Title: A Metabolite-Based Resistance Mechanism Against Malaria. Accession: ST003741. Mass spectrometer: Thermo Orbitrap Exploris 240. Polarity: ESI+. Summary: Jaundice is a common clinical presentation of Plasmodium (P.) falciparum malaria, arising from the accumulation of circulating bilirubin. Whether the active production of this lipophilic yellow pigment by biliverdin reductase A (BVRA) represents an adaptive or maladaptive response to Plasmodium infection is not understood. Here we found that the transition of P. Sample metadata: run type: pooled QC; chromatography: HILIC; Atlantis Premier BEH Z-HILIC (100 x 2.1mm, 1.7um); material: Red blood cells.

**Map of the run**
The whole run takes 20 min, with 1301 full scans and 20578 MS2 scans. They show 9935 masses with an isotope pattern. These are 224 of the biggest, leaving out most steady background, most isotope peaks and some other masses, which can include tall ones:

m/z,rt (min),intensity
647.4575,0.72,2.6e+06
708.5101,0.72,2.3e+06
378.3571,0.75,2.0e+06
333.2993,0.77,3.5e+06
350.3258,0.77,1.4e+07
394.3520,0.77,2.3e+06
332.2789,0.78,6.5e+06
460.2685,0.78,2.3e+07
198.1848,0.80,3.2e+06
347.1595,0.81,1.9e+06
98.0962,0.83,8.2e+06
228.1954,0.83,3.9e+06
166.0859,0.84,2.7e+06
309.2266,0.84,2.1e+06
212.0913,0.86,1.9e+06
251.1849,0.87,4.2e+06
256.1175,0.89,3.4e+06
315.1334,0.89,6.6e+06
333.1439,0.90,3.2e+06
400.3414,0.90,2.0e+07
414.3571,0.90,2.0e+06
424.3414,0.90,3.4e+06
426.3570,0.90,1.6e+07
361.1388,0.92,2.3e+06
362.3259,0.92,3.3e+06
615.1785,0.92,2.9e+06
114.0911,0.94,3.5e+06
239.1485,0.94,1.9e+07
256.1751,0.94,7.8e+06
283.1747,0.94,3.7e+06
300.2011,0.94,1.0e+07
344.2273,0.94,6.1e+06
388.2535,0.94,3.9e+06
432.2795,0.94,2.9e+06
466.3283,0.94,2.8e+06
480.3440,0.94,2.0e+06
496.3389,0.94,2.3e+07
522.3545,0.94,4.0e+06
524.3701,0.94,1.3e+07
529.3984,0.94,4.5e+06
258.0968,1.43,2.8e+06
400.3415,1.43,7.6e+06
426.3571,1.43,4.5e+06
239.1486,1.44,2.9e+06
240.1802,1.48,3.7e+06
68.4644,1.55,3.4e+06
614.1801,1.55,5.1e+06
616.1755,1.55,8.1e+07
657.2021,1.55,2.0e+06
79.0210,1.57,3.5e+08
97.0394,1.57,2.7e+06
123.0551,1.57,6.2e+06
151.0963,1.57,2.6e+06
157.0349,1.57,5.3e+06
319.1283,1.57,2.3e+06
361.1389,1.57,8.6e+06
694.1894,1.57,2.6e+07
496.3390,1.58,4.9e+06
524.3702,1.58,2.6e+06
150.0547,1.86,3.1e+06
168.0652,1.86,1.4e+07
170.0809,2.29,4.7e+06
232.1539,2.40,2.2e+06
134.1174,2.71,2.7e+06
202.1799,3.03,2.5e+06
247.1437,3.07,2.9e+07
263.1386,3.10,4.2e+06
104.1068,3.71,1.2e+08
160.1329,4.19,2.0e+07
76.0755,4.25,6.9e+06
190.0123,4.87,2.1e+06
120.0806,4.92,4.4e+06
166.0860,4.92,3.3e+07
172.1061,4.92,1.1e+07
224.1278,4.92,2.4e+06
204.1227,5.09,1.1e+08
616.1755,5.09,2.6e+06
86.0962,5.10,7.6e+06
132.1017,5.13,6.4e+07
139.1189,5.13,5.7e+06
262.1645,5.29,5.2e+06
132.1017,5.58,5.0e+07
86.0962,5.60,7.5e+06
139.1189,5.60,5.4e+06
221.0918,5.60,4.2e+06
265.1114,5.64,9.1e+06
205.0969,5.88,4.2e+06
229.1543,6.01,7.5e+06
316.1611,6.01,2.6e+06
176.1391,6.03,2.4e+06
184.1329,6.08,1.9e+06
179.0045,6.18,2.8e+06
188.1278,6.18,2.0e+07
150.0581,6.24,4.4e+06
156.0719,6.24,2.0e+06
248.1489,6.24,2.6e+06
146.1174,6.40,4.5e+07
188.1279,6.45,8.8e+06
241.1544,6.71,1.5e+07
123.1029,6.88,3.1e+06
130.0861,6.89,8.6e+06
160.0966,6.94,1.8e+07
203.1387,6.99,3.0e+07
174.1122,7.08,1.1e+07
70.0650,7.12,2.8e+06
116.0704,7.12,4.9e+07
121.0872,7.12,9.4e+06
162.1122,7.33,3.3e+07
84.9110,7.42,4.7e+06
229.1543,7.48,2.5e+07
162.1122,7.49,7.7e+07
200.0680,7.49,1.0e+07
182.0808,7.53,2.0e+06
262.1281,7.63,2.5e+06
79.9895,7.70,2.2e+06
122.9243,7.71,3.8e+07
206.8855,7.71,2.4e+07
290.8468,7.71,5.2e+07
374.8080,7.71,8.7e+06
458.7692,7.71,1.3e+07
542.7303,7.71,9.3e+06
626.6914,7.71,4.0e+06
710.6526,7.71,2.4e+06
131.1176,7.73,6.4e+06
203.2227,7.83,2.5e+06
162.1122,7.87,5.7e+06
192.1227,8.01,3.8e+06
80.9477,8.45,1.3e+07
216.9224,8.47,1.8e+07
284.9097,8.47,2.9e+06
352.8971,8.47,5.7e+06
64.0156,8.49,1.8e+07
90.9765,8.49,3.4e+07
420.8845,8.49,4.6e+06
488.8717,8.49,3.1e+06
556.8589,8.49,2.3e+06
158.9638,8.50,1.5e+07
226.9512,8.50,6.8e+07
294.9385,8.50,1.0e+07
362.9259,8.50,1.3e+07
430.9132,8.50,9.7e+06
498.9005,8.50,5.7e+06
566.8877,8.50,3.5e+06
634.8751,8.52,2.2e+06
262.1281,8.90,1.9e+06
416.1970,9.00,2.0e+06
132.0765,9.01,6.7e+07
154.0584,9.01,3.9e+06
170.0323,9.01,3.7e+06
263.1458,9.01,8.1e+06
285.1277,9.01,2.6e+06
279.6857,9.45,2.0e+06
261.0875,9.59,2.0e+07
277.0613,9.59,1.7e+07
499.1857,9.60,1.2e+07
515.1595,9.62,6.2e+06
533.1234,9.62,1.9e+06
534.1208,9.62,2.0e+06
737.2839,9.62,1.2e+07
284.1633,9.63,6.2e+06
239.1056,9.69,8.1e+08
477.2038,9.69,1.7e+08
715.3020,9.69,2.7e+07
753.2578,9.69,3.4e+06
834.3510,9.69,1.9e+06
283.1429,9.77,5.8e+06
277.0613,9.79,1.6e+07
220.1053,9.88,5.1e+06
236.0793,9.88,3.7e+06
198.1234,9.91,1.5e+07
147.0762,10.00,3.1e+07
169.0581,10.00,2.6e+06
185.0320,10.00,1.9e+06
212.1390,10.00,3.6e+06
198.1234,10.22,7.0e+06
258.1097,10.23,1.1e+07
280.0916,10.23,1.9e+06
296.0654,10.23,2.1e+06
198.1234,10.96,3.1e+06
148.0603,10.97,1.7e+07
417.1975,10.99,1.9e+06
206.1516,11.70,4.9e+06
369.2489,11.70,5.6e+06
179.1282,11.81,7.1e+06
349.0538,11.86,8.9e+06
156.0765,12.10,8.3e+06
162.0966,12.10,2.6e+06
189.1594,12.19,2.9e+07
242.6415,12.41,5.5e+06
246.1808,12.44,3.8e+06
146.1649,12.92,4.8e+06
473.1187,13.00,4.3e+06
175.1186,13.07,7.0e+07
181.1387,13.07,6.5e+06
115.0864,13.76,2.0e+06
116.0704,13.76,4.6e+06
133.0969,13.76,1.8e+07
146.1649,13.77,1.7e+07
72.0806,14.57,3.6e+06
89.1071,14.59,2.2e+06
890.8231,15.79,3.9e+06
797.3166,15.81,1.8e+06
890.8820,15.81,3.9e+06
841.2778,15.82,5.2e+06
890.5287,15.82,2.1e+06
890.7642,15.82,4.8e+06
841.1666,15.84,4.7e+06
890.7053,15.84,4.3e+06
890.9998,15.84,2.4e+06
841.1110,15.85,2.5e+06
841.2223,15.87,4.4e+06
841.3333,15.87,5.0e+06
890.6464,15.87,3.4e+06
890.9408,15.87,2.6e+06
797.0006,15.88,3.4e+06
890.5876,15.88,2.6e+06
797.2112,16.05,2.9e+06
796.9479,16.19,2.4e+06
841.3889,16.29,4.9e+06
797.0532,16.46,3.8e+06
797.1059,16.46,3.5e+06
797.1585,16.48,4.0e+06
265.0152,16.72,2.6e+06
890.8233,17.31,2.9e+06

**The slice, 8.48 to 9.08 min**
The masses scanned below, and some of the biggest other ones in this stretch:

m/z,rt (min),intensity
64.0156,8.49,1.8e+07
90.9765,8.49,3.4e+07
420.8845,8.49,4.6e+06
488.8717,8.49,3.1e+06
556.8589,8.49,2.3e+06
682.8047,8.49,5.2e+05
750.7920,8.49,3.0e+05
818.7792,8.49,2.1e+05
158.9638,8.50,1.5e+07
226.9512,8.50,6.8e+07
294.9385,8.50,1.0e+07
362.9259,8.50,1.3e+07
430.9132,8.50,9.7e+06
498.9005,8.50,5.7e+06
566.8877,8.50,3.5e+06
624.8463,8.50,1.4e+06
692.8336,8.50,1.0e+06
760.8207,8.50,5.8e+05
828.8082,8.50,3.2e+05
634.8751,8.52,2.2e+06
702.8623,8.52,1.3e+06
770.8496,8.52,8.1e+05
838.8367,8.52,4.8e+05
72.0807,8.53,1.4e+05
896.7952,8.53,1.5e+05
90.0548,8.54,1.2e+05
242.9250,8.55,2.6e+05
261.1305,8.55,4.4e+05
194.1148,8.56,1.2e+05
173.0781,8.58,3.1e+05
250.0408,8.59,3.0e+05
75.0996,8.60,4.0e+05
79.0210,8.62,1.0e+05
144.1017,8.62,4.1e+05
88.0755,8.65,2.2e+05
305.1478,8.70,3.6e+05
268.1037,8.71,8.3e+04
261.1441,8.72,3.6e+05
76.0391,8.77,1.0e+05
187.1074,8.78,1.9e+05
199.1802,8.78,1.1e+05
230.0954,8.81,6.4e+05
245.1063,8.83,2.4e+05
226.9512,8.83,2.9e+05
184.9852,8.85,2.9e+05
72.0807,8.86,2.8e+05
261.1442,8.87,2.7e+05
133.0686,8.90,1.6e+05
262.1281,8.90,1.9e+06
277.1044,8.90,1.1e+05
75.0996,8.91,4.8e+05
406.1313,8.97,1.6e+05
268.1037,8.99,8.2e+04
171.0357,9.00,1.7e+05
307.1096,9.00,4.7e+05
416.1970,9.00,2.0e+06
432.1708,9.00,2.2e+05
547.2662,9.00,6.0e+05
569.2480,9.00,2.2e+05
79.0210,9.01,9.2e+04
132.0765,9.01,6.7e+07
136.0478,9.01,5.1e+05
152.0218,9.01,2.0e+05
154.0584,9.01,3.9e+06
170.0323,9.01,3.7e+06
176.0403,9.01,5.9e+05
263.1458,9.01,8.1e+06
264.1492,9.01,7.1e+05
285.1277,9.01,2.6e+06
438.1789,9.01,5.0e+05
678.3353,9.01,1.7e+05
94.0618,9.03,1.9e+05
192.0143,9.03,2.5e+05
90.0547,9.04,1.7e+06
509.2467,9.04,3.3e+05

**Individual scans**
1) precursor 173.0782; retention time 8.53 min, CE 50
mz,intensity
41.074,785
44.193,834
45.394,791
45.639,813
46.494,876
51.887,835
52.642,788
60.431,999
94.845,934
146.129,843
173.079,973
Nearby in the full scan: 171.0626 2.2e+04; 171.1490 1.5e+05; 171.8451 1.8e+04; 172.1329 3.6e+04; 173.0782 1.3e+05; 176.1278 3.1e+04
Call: The ion is C6H14NaO4+. This ion alone may not settle the call. Some main peaks are unassigned, so the spectrum may be mixed.

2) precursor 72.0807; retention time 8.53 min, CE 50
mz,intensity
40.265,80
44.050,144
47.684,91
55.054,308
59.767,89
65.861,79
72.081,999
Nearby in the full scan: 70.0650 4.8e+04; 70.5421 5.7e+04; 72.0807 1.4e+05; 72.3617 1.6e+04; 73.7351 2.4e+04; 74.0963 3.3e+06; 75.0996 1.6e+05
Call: Ion C4H10N+, likely [M+H]+ of C4H9N; structure open.
Peak assignments: 44.050 C2H6N+ (loss of C2H4) | 55.054 C4H7+ (loss of NH3) | 72.081 C4H10N+ precursor
Structure candidates, most likely first: Pyrrolidine, C1CCNC1 as [M+H]+ 22% | 1-aminobutan-2-ol, CCC(O)CN as [M+H-H2O]+ 3% | none of these 75%

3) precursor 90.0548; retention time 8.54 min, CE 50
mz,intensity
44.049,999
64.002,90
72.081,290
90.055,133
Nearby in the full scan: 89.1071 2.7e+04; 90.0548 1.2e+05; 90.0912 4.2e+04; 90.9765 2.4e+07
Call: Ion C3H8NO2+, likely [M+H]+ of C3H7NO2; structure open.
Peak assignments: 44.049 C2H6N+ (loss of CH2O2) | 90.055 C3H8NO2+ precursor

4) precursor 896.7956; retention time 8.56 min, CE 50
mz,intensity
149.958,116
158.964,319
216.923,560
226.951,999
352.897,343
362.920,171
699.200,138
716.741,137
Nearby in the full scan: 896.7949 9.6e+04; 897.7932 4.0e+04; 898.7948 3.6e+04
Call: Probably not a sample metabolite as such: salt cluster ion, C12H12O24ClNa14+.

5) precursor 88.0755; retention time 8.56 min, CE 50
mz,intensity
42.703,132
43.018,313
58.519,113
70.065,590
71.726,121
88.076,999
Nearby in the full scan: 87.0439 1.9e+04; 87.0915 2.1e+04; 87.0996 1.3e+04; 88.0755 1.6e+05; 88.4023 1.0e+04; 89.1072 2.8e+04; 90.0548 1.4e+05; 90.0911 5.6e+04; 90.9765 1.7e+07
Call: Ion C4H10NO+, likely [M+H]+ of C4H9NO; structure open.
Peak assignments: 43.018 C2H3O+ (loss of C2H7N) | 70.065 C4H8N+ (loss of H2O) | 88.076 C4H10NO+ precursor
Structure candidates for C4H9NO [M+H]+, most likely first: Dimethylacetamide, CC(=O)N(C)C 24% | 3-aminobutan-2-one, CC(=O)C(C)N 7% | pyrrolidin-3-ol, OC1CCNC1 4% | 2-(1-Aziridinyl)ethanol, OCCN1CC1 3% | none of these 62%

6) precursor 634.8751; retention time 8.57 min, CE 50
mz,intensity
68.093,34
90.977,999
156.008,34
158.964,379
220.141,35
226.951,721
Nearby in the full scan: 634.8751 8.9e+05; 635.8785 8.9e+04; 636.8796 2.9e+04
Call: Reads as salt cluster ion.

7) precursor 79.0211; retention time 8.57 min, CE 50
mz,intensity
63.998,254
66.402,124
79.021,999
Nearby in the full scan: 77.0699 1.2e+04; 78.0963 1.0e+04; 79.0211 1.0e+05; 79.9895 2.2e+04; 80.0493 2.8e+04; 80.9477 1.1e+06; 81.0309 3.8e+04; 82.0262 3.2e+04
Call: [M+H]+ of C2H6OS, probably Dimethyl sulfoxide, C[S+](C)[O-]. A better scan would help confirm this.
Structure candidates for C2H6OS [M+H]+, most likely first: Dimethyl sulfoxide, C[S+](C)[O-] 84% | none of these 16%

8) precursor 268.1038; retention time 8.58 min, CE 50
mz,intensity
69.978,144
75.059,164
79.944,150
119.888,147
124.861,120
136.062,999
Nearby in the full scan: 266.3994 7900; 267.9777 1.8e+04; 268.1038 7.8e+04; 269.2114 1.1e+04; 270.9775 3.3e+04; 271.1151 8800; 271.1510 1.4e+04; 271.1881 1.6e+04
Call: Best ion formula, uncertain: C10H14N5O4+.
Peak assignments: 136.062 C5H6N5+ (loss of C5H8O4)
Structure candidates for C10H13N5O4 [M+H]+, most likely first: 2-(hydroxymethyl)-5-(2-imino-1H-purin-9-yl)oxolane-3,4-diol, N=c1nc2c(c[nH]1)ncn2C1OC(CO)C(O)C1O 14% | none of these 86%

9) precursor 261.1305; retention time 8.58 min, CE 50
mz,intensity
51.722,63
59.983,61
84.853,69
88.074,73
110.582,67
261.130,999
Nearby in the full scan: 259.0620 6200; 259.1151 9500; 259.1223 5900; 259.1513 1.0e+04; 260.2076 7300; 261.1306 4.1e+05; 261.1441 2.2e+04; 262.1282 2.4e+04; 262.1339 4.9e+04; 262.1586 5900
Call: The ion is C10H22NaO6+. This ion alone may not settle the call.

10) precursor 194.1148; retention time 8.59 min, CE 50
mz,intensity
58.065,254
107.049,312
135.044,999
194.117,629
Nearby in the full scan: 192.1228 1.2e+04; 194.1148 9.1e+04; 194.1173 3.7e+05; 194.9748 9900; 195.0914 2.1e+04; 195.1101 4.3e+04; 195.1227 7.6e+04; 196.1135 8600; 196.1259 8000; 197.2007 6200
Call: Ion C11H16NO2+, likely [M+H]+ of C11H15NO2; structure open.
Peak assignments: 58.065 C3H8N+ (loss of C8H8O2) | 107.049 C7H7O+ (loss of C4H9NO) | 135.044 C8H7O2+ (loss of C3H9N) | 194.117 C11H16NO2+ precursor
Structure candidates for C11H15NO2 [M+H]+, most likely first: Butyl 4-aminobenzoate, CCCCOC(=O)c1ccc(N)cc1 28% | pentyl pyridine-4-carboxylate, CCCCCOC(=O)c1ccncc1 5% | none of these 67%

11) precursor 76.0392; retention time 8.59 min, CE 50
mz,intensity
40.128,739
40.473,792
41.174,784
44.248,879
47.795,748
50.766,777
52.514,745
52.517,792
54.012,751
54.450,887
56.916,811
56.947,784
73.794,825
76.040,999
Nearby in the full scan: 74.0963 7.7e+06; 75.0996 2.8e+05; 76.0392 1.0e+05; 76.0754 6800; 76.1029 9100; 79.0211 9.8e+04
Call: Best ion formula, uncertain: C2H6NO2+. Some main peaks are unassigned, so the spectrum may be mixed.

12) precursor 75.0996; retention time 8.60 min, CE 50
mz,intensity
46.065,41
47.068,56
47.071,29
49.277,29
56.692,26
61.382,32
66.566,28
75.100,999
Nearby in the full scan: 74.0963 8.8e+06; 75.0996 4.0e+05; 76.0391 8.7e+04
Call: The ion is C4H12N+. What was isolated is the M+1 isotope of that ion.

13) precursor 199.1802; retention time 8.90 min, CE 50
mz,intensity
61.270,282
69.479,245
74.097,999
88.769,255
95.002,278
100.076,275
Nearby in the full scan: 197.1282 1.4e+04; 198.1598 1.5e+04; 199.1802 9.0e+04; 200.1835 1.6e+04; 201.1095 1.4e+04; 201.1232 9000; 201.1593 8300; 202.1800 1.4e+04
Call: Ion C11H23N2O+, likely [M+H]+ of C11H22N2O; structure open. Likely class: Organic carbonic acids and derivatives.
Peak assignments: 74.097 C4H12N+ (loss of C7H11NO) | 100.076 C5H10NO+ (loss of C6H13N)
Structure candidates for C11H22N2O [M+H]+, most likely first: 3-cyclohexyl-1,1-diethylurea, CCN(CC)C(=O)NC1CCCCC1 37% | none of these 63%

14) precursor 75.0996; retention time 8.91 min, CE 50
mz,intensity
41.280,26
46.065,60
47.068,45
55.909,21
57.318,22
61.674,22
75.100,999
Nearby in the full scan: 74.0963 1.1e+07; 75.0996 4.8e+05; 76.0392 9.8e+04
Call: The ion is C4H12N+. What was isolated is the M+1 isotope of that ion.

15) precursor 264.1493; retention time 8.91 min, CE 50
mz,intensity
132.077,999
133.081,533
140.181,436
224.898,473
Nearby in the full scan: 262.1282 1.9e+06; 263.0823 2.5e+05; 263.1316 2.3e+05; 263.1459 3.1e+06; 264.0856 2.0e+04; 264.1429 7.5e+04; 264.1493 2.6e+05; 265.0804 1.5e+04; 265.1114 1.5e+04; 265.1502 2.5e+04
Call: The ion is C8H19N6O4+. What was isolated is the M+1 isotope of that ion.

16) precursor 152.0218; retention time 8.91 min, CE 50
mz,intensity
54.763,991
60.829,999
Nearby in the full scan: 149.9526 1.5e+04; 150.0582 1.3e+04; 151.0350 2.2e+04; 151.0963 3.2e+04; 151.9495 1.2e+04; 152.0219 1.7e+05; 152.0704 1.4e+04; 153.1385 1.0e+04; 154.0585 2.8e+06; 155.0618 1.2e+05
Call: The ion is C4H7KN3O+. This ion alone may not settle the call. Some main peaks are unassigned, so the spectrum may be mixed.

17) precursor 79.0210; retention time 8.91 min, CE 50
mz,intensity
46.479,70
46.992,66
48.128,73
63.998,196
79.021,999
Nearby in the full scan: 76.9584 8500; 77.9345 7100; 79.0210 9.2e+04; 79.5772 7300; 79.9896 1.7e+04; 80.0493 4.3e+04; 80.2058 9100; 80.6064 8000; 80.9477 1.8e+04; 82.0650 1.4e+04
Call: The ion is C2H7OS+.

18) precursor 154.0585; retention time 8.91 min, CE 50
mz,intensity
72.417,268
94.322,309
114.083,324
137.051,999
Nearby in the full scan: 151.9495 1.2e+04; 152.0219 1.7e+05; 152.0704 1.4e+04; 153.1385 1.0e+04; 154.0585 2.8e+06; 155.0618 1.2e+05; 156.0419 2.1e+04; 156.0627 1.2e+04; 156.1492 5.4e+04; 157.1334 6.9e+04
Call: The ion is C4H9N3NaO2+. This ion alone may not settle the call. Some main peaks are unassigned, so the spectrum may be mixed.

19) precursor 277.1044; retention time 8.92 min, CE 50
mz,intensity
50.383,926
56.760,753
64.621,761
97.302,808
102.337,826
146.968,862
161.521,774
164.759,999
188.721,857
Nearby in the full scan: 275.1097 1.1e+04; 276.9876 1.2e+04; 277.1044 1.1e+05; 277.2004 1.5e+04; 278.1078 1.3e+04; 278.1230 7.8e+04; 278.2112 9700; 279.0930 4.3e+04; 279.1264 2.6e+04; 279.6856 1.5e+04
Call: The ion is C10H22KO6+. This ion alone may not settle the call. Some main peaks are unassigned, so the spectrum may be mixed.

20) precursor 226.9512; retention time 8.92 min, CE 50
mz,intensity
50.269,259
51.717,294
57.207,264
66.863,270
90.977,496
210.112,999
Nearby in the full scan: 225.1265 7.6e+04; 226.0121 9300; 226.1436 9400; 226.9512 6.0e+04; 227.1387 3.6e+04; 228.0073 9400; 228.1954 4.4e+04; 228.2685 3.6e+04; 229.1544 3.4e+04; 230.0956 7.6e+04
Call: Reads as salt cluster ion. A better scan would help confirm this.

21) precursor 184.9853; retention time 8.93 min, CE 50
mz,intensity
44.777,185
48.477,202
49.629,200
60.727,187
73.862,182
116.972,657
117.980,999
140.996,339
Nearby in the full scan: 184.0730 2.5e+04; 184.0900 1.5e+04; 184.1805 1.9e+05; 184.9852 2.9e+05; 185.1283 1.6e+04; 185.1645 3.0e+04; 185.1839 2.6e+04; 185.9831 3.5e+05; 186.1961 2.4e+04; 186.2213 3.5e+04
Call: Reads as inorganic or metal-containing ion. A better scan would help confirm this.

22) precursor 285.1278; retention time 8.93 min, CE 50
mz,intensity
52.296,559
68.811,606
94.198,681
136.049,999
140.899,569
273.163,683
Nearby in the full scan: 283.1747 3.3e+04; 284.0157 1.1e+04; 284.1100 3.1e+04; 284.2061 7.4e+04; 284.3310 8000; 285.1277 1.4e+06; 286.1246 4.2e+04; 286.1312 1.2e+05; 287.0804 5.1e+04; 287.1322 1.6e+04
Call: The ion is C8H18N6NaO4+. This ion alone may not settle the call. Some main peaks are unassigned, so the spectrum may be mixed.

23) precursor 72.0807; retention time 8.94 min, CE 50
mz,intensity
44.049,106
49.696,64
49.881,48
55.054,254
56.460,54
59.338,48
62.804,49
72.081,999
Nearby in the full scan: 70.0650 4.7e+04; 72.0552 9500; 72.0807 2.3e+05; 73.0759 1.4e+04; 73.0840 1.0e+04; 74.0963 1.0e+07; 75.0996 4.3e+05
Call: Ion C4H10N+, likely [M+H]+ of C4H9N; structure open.
Peak assignments: 44.049 C2H6N+ (loss of C2H4) | 55.054 C4H7+ (loss of NH3) | 72.081 C4H10N+ precursor
Structure candidates, most likely first: Pyrrolidine, C1CCNC1 as [M+H]+ 22% | 1-aminobutan-2-ol, CCC(O)CN as [M+H-H2O]+ 3% | none of these 75%

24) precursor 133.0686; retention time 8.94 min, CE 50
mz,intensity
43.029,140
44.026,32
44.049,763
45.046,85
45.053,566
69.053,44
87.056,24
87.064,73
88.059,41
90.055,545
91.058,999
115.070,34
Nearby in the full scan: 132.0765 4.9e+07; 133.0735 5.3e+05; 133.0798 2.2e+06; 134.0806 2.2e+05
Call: The ion is C5H10NO3+. What was isolated is the M+1 isotope of that ion. The spectrum may be mixed.

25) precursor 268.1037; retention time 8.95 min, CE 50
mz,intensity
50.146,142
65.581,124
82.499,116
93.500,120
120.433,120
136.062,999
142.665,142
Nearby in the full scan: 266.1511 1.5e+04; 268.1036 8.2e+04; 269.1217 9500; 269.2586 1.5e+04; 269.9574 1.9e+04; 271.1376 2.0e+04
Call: The ion is C10H14N5O4+. A better scan would help confirm this.
Peak assignments: 136.062 C5H6N5+ (loss of C5H8O4)
Structure candidates for C10H13N5O4 [M+H]+, most likely first: 2-(hydroxymethyl)-5-(2-imino-1H-purin-9-yl)oxolane-3,4-diol, N=c1nc2c(c[nH]1)ncn2C1OC(CO)C(O)C1O 12% | Adenosine, Nc1ncnc2c1ncn2C1OC(CO)C(O)C1O 4% | 2-(6-aminopurin-9-yl)oxane-3,4,5-triol, Nc1ncnc2c1ncn2C1OCC(O)C(O)C1O 4% | none of these 80%

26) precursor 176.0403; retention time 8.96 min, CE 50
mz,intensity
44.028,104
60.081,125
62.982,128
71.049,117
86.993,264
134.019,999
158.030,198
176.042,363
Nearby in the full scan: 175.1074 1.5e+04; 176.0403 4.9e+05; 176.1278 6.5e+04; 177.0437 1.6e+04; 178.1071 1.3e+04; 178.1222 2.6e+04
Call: Comes out with scan 18, and the two masses fit one molecule, C4H9N3O2, as [M+Na]+ there and [M+2Na-H]+ here. Going by this scan only: Losses from the precursor: H2O to 158.030.

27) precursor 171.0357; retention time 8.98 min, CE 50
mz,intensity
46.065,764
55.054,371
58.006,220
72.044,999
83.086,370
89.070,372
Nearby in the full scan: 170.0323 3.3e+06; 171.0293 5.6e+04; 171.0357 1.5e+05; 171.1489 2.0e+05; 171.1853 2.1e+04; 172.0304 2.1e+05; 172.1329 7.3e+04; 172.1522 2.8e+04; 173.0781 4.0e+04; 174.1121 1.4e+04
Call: By mass alone: 46.065 C2H8N+. The spectrum may be mixed.

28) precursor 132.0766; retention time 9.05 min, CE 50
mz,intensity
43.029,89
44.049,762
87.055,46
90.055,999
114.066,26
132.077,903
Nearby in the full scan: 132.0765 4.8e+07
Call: Comes out with scan 18, and together they fit one molecule, C4H9N3O2, as [M+Na]+ there and [M+H]+ here. C4H9N3O2, seen as [M+H]+. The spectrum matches Creatine, CN(CC(=O)O)C(=N)N (MSI level 2).
Peak assignments: 44.049 C2H6N+ (loss of C2H4N2O2) | 87.055 C3H7N2O+ (loss of CH3NO) | 90.055 C3H8NO2+ (loss of CH2N2) | 114.066 C4H8N3O+ (loss of H2O) | 132.077 C4H10N3O2+ precursor

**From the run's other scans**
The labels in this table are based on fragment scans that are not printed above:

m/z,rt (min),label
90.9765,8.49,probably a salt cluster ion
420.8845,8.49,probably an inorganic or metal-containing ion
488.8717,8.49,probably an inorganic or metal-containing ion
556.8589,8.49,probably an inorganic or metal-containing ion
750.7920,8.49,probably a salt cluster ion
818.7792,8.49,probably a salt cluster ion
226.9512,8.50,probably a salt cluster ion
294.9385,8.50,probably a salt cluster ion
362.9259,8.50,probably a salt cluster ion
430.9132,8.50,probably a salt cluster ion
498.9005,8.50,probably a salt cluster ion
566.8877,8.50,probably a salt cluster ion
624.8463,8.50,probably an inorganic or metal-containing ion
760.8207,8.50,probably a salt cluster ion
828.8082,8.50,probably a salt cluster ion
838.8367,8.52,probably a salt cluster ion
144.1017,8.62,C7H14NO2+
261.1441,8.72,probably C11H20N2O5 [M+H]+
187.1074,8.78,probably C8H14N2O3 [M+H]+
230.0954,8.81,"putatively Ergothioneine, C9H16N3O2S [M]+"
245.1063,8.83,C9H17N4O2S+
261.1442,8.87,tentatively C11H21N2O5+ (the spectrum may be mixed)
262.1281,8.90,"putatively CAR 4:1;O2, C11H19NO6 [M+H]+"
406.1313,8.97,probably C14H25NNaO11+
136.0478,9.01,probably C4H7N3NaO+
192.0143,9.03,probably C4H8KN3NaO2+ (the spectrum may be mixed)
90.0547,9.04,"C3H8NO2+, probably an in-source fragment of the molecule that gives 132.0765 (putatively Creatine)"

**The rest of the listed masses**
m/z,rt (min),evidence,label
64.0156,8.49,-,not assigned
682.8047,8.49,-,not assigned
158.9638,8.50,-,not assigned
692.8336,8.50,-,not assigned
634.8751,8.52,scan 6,probably a salt cluster ion
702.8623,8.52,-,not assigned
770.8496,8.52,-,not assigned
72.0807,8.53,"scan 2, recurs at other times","probably C4H9N [M+H]+ (perhaps background, or a peak's tail)"
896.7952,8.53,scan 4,probably a salt cluster ion
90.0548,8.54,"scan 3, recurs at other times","probably C3H7NO2 [M+H]+ (perhaps background, or a peak's tail)"
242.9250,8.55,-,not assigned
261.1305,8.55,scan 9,probably C10H22NaO6+
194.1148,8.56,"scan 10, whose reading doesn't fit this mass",not assigned
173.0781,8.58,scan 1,probably C6H14NaO4+ (the spectrum may be mixed)
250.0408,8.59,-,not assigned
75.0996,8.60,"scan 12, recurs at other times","perhaps an isotope peak of C4H12N+ (perhaps background, or a peak's tail)"
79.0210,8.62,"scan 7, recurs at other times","likely Dimethyl sulfoxide, C2H6OS [M+H]+, usually a lab contaminant (perhaps background, or a peak's tail)"
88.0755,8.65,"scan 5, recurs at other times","probably C4H9NO [M+H]+ (perhaps background, or a peak's tail)"
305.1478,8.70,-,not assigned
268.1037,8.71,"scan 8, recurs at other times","tentatively C10H14N5O4+ (perhaps background, or a peak's tail)"
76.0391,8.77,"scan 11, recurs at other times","tentatively C2H6NO2+ (the spectrum may be mixed) (perhaps background, or a peak's tail)"
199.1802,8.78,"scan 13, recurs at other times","probably C11H22N2O [M+H]+ (perhaps background, or a peak's tail)"
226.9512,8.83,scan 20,probably a salt cluster ion
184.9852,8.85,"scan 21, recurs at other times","probably an inorganic or metal-containing ion (perhaps background, or a peak's tail)"
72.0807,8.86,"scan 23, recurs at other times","probably C4H9N [M+H]+ (perhaps background, or a peak's tail)"
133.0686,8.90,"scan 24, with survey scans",probably an isotope peak of 132.0656
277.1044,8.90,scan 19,probably C10H22KO6+ (the spectrum may be mixed)
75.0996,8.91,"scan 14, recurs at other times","perhaps an isotope peak of C4H12N+ (perhaps background, or a peak's tail)"
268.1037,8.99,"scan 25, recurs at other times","probably C10H14N5O4+ (perhaps background, or a peak's tail)"
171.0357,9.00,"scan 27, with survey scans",probably an isotope peak of 170.0323
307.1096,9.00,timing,probably [M+2Na-H]+ of the molecule that gives 285.1277 (C8H18N6O4)
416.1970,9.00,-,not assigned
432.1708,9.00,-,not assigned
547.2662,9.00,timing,probably [2M+Na]+ of the molecule that gives 285.1277 (C8H18N6O4)
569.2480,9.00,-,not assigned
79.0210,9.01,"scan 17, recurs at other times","probably C2H7OS+ (perhaps background, or a peak's tail)"
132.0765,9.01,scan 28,"putatively Creatine, C4H9N3O2 [M+H]+"
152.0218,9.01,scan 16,probably C4H7KN3O+ (the spectrum may be mixed)
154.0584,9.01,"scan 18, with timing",probably [M+Na]+ of the molecule that gives 132.0765 (putatively Creatine)
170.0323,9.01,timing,probably [M+K]+ of the molecule that gives 132.0765 (putatively Creatine)
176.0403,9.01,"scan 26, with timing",probably [M+2Na-H]+ of the molecule that gives 132.0765 (putatively Creatine)
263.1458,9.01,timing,probably [2M+H]+ of the molecule that gives 132.0765 (putatively Creatine)
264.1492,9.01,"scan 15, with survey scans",probably an isotope peak of 263.1458
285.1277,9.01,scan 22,"probably C8H18N6NaO4+ (the spectrum may be mixed), which with 307.1096 and 547.2662 fits [M+Na]+ of C8H18N6O4"
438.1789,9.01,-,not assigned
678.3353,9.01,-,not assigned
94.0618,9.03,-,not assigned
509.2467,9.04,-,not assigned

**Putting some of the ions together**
- At 9.01 min, 6 masses probably come from one molecule, putatively Creatine (C4H9N3O2): 132.0765 [M+H]+, 154.0584 [M+Na]+, 170.0323 [M+K]+, 176.0403 [M+2Na-H]+, 263.1458 [2M+H]+ and 90.0547 fragment.
- At 9.01 min, 3 masses probably come from one molecule, C8H18N6O4: 285.1277 [M+Na]+, 307.1096 [M+2Na-H]+ and 547.2662 [2M+Na]+.